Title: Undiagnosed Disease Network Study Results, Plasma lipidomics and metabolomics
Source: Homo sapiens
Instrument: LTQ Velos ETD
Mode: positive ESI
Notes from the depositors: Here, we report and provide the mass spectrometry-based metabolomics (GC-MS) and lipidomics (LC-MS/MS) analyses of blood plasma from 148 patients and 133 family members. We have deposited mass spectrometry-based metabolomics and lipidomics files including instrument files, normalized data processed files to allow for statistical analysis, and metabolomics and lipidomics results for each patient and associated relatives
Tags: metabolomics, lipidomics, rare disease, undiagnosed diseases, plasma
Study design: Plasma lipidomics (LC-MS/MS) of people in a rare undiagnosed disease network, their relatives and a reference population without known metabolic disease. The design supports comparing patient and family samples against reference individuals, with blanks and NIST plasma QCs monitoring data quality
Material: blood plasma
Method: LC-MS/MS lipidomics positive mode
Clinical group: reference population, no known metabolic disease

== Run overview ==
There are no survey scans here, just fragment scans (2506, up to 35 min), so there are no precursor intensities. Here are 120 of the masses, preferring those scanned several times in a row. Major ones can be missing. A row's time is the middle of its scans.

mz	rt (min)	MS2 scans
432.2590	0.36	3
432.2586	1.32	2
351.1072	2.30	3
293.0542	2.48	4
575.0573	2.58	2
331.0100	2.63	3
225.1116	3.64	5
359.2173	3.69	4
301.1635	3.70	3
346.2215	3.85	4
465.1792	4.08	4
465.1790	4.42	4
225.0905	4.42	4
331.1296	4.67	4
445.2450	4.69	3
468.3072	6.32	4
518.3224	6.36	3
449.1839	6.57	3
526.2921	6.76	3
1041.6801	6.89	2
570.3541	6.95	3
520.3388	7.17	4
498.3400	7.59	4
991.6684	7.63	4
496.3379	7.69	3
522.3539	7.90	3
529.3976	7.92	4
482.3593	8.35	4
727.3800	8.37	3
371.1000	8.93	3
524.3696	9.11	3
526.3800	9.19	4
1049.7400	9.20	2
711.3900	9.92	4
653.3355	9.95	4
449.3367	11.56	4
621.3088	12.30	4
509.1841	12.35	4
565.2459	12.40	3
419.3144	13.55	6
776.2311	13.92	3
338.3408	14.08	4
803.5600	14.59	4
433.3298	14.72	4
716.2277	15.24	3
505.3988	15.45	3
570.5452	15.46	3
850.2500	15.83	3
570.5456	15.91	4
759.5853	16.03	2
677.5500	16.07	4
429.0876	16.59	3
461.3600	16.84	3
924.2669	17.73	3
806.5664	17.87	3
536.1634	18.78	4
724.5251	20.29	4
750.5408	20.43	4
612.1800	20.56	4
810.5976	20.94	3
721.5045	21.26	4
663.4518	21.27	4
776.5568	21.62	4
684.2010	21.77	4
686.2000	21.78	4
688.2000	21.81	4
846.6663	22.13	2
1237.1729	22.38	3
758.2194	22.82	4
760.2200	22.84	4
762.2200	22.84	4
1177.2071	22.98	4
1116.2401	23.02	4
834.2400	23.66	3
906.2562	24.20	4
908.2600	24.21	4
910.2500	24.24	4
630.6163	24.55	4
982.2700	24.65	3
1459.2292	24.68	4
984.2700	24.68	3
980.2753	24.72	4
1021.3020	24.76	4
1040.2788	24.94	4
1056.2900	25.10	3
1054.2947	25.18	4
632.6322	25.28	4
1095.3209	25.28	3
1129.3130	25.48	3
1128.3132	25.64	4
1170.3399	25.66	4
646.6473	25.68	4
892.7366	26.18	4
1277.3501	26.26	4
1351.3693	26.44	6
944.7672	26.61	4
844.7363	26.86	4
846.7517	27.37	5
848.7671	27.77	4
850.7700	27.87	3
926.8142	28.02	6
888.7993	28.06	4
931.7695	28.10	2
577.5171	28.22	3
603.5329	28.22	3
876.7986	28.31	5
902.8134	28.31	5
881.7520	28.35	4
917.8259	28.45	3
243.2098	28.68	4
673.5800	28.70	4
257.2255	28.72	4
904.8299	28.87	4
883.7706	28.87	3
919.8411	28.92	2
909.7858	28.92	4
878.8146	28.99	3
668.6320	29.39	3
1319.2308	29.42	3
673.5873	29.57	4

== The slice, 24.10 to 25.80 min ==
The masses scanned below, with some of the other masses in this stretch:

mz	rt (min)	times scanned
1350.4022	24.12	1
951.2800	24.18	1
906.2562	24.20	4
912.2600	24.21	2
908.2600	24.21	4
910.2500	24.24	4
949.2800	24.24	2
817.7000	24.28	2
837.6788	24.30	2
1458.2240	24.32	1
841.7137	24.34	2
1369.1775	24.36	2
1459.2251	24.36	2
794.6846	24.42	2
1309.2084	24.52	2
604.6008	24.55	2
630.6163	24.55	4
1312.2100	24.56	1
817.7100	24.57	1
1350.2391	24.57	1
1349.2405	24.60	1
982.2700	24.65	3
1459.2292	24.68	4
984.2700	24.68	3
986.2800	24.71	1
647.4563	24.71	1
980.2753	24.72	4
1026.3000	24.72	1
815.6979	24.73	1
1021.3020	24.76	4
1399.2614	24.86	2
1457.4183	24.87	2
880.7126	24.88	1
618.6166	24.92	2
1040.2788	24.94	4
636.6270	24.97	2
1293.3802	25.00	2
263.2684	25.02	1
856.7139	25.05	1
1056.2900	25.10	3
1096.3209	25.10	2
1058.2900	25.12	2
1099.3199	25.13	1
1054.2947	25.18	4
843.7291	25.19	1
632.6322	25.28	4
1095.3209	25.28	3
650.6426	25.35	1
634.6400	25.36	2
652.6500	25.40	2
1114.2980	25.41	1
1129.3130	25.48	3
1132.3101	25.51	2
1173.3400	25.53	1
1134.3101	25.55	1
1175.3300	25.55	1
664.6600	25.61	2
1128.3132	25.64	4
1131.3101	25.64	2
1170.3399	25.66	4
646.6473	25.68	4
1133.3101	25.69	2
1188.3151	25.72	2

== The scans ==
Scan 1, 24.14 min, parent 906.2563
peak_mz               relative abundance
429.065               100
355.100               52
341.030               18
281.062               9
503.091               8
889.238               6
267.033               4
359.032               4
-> Likely siloxane background ion. A better scan would help confirm this. Confidence 0.93.

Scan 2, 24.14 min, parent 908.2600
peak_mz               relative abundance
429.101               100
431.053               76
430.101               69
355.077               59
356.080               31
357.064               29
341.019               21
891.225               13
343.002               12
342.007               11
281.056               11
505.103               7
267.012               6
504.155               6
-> Likely siloxane background ion. A better scan would help confirm this. Confidence 0.93.

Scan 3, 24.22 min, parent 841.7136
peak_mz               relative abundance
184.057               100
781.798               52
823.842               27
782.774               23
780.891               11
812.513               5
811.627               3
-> Best ion formula, uncertain: C49H98N2O6P+. A better scan would help confirm this. Much of the strong signal is not assigned to this ion.

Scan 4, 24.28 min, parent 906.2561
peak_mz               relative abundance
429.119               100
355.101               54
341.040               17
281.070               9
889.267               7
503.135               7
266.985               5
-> Likely siloxane background ion. A better scan would help confirm this. Confidence 0.93.

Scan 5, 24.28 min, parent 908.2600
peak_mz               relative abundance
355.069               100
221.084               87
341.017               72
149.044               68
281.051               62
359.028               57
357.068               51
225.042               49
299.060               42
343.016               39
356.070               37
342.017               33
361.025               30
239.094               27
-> Fragments with one fitting formula: 149.044 C5H9O5+. No confident formula. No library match.

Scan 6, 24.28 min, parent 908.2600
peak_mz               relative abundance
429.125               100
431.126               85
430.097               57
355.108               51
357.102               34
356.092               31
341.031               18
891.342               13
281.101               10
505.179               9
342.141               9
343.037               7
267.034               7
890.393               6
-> Likely siloxane background ion. A better scan would help confirm this. Confidence 0.93.

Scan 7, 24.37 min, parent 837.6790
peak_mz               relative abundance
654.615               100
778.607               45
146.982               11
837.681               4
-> Likely the lipid SM 42:1;O2 (C47H95N2O6P, [M+Na]+). Confidence 0.83.
Assigned peaks: 146.982 C2H5NaO4P+; 778.607 C44H86NNaO6P+ (loss of C3H9N); 837.681 precursor

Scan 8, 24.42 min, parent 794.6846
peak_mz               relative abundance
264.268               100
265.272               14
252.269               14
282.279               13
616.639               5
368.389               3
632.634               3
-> Likely formula C48H93NO8 ([M+H-H2O]+, ion C48H92NO7+). Confidence 0.99. Likely class: Sphingolipids.
Assigned peaks: 252.269 C17H34N+; 264.268 C18H34N+; 282.279 C18H36NO+; 616.639 C42H82NO+

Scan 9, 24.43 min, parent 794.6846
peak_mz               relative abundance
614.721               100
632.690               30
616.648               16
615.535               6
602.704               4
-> Ion formula C48H92NO7+; adduct and structure open. A better scan would help confirm this. Much of the strong signal is not assigned to this ion.

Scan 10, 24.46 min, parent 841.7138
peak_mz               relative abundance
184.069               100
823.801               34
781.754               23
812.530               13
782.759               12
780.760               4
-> Ion formula C49H98N2O6P+; adduct and structure open. A better scan would help confirm this.

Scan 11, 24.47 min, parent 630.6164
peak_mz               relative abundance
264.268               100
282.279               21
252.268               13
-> ceramide; Cer 18:1;O2/24:1; C42H81NO3; [M+H-H2O]+. Double-bond positions are not determined.
Assigned peaks: 252.268 C17H34N+; 264.268 C18H34N+; 282.279 C18H36NO+

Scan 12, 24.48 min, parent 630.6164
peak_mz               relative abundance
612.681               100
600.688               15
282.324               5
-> Likely inorganic or metal-containing ion. Confidence 0.80.

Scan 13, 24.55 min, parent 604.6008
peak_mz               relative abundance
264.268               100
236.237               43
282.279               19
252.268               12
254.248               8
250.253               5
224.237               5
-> Fragments are those of a ceramide. Mass fits Cer 40:1;O2, C40H79NO3, as [M+H-H2O]+.
Assigned peaks: 224.237 C15H30N+; 236.237 C16H30N+; 250.253 C17H32N+; 252.268 C17H34N+; 254.248 C16H32NO+; 264.268 C18H34N+; 282.279 C18H36NO+

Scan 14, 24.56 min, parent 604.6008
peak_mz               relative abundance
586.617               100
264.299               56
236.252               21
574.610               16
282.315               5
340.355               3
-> Ion formula C40H78NO2+; adduct and structure open. A better scan would help confirm this. Much of the strong signal is not assigned to this ion.

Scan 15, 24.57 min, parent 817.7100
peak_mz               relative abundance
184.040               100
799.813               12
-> Tentatively the lipid SM 42:0;O2 (C47H97N2O6P, [M+H]+). This ion alone may not settle the call. Confidence 0.55.

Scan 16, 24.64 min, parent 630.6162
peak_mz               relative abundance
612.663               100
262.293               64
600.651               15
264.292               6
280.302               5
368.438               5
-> Ion formula C42H80NO2+; adduct and structure open. A better scan would help confirm this. Much of the strong signal is not assigned to this ion.

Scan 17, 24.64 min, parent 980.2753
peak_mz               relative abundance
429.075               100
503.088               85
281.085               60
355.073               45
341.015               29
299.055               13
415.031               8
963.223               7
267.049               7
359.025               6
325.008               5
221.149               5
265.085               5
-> Likely formula C45H51NO22 ([M+Na]+, ion C45H51NNaO22+). A better scan would help confirm this. Confidence 0.90.
Assigned peaks: 265.085 C17H13O3+; 267.049 C12H11O7+; 281.085 C10H17O9+; 299.055 C16H11O6+; 359.025 C13H11O12+

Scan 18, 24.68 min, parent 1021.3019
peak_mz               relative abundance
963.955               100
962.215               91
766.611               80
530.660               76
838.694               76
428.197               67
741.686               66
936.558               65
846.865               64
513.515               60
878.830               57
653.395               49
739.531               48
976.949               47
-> Best ion formula, uncertain: C47H54N2NaO22+. This ion alone may not settle the call. Much of the strong signal is not assigned to this ion.

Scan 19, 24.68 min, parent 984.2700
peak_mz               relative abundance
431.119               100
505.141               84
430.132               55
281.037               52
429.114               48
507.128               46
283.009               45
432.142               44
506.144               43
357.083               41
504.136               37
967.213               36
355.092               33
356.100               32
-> Likely siloxane background ion. A better scan would help confirm this. Confidence 0.93.

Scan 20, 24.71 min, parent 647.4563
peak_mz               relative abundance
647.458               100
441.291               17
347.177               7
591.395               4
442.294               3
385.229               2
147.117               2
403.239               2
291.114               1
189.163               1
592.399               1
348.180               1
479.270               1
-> Mass differences fit C4H8 to 591.395. Fragments with one fitting formula: 147.117 C11H15+. No confident formula. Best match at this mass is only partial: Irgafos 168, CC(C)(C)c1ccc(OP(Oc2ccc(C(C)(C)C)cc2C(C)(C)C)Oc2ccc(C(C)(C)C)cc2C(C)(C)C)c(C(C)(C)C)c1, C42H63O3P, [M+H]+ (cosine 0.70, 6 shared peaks).

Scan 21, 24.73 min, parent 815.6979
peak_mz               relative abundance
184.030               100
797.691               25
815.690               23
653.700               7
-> Likely formula C47H95N2O6P ([M+H]+, ion C47H96N2O6P+). A better scan would help confirm this. Confidence 0.92.

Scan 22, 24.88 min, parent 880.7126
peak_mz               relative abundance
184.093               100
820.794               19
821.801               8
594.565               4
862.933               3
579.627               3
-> Best ion formula, uncertain: C52H99NO7P+. A better scan would help confirm this.

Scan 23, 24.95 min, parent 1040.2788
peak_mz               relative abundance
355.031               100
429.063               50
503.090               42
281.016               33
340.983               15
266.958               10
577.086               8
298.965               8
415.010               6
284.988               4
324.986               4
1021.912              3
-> Likely siloxane background ion. A better scan would help confirm this. Confidence 0.93.

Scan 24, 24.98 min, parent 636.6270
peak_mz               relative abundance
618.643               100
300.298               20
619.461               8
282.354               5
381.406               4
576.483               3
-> Ion formula C41H82NO3+; adduct and structure open. A better scan would help confirm this. Much of the strong signal is not assigned to this ion.

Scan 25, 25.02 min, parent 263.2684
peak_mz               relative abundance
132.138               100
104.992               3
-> Best ion formula, uncertain: C14H35N2O2+. Confidence 0.74.
Assigned peaks: 132.138 C7H18NO+

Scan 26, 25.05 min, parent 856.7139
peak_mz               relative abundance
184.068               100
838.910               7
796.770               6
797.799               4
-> Best ion formula, uncertain: C50H99NO7P+. A better scan would help confirm this. Much of the strong signal is not assigned to this ion.

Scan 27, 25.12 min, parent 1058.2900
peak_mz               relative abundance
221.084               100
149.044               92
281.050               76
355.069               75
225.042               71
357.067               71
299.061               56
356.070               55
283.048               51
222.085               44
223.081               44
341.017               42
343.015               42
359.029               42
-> Fragments with one fitting formula: 149.044 C5H9O5+. No confident formula. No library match.

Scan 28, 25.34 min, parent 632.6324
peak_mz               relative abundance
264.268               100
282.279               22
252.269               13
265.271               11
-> Fragments are those of a ceramide. Mass fits Cer 18:1;O2/24:0, C42H83NO3, as [M+H-H2O]+. Double-bond positions are not determined.
Assigned peaks: 252.269 C17H34N+; 264.268 C18H34N+; 282.279 C18H36NO+

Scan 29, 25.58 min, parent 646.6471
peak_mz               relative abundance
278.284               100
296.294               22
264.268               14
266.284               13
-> Ion formula C43H84NO2+; adduct and structure open. Confidence 0.99. Likely class: Sphingolipids.
Assigned peaks: 264.268 C18H34N+; 266.284 C18H36N+; 278.284 C19H36N+; 296.294 C19H38NO+

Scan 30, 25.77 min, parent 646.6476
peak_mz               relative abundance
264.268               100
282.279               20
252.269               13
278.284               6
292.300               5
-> ceramide; Cer 18:1;O2/25:0; C43H85NO3; [M+H-H2O]+. Double-bond positions are not determined.
Assigned peaks: 252.269 C17H34N+; 264.268 C18H34N+; 278.284 C19H36N+; 282.279 C18H36NO+; 292.300 C20H38N+

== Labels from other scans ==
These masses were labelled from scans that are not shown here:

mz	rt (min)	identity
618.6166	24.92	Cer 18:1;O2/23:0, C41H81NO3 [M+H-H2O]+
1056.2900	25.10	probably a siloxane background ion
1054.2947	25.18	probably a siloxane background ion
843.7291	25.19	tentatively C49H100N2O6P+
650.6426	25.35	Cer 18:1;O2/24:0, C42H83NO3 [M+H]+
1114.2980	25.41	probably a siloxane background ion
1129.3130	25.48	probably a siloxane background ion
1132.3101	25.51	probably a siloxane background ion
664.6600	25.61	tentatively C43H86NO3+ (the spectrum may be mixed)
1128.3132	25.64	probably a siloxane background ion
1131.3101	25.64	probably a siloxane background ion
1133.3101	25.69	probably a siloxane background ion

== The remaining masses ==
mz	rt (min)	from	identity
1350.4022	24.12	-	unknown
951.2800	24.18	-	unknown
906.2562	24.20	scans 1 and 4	probably a siloxane background ion
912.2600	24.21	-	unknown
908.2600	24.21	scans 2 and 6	probably a siloxane background ion
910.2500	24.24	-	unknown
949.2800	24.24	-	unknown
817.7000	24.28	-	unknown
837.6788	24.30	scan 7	likely SM 42:1;O2, C47H95N2O6P [M+Na]+
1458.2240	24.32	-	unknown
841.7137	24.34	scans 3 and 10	tentatively C49H98N2O6P+ (the spectrum may be mixed)
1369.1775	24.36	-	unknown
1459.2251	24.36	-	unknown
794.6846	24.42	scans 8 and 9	probably C48H93NO8 [M+H-H2O]+
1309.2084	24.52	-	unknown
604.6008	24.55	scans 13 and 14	Cer 40:1;O2, C40H79NO3 [M+H-H2O]+
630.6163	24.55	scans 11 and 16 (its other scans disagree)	Cer 18:1;O2/24:1, C42H81NO3 [M+H-H2O]+
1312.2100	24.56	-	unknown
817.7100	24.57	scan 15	tentatively SM 42:0;O2, C47H97N2O6P [M+H]+
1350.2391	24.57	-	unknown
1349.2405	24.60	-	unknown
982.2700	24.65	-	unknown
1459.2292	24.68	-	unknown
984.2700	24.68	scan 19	probably a siloxane background ion
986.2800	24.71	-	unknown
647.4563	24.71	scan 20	unknown
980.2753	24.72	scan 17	probably C45H51NO22 [M+Na]+
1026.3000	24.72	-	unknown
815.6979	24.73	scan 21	probably C47H95N2O6P [M+H]+
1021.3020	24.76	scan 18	tentatively C47H54N2NaO22+ (the spectrum may be mixed)
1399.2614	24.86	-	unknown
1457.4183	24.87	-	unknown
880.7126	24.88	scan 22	tentatively C52H99NO7P+
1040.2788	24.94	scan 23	probably a siloxane background ion
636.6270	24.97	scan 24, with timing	probably [M+H]+ of the molecule that gives 618.6166 (Cer 18:1;O2/23:0)
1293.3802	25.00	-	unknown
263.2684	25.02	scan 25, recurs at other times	tentatively C14H35N2O2+ (perhaps background, or a peak's tail)
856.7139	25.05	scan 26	tentatively C50H99NO7P+ (the spectrum may be mixed)
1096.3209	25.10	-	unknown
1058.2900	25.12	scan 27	unknown
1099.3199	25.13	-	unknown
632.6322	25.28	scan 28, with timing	probably [M+H-H2O]+ of the molecule that gives 650.6426 (Cer 18:1;O2/24:0)
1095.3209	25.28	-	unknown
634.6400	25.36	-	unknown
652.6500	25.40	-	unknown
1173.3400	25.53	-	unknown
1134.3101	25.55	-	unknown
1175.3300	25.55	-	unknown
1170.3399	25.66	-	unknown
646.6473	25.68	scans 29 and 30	Cer 18:1;O2/25:0, C43H85NO3 [M+H-H2O]+
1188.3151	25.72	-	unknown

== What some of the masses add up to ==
- At 24.92 min, 2 masses probably come from one molecule, Cer 18:1;O2/23:0 (C41H81NO3): 618.6166 [M+H-H2O]+ and 636.6270 [M+H]+.
- At 25.35 min, 2 masses probably come from one molecule, Cer 18:1;O2/24:0 (C42H83NO3): 650.6426 [M+H]+ and 632.6322 [M+H-H2O]+.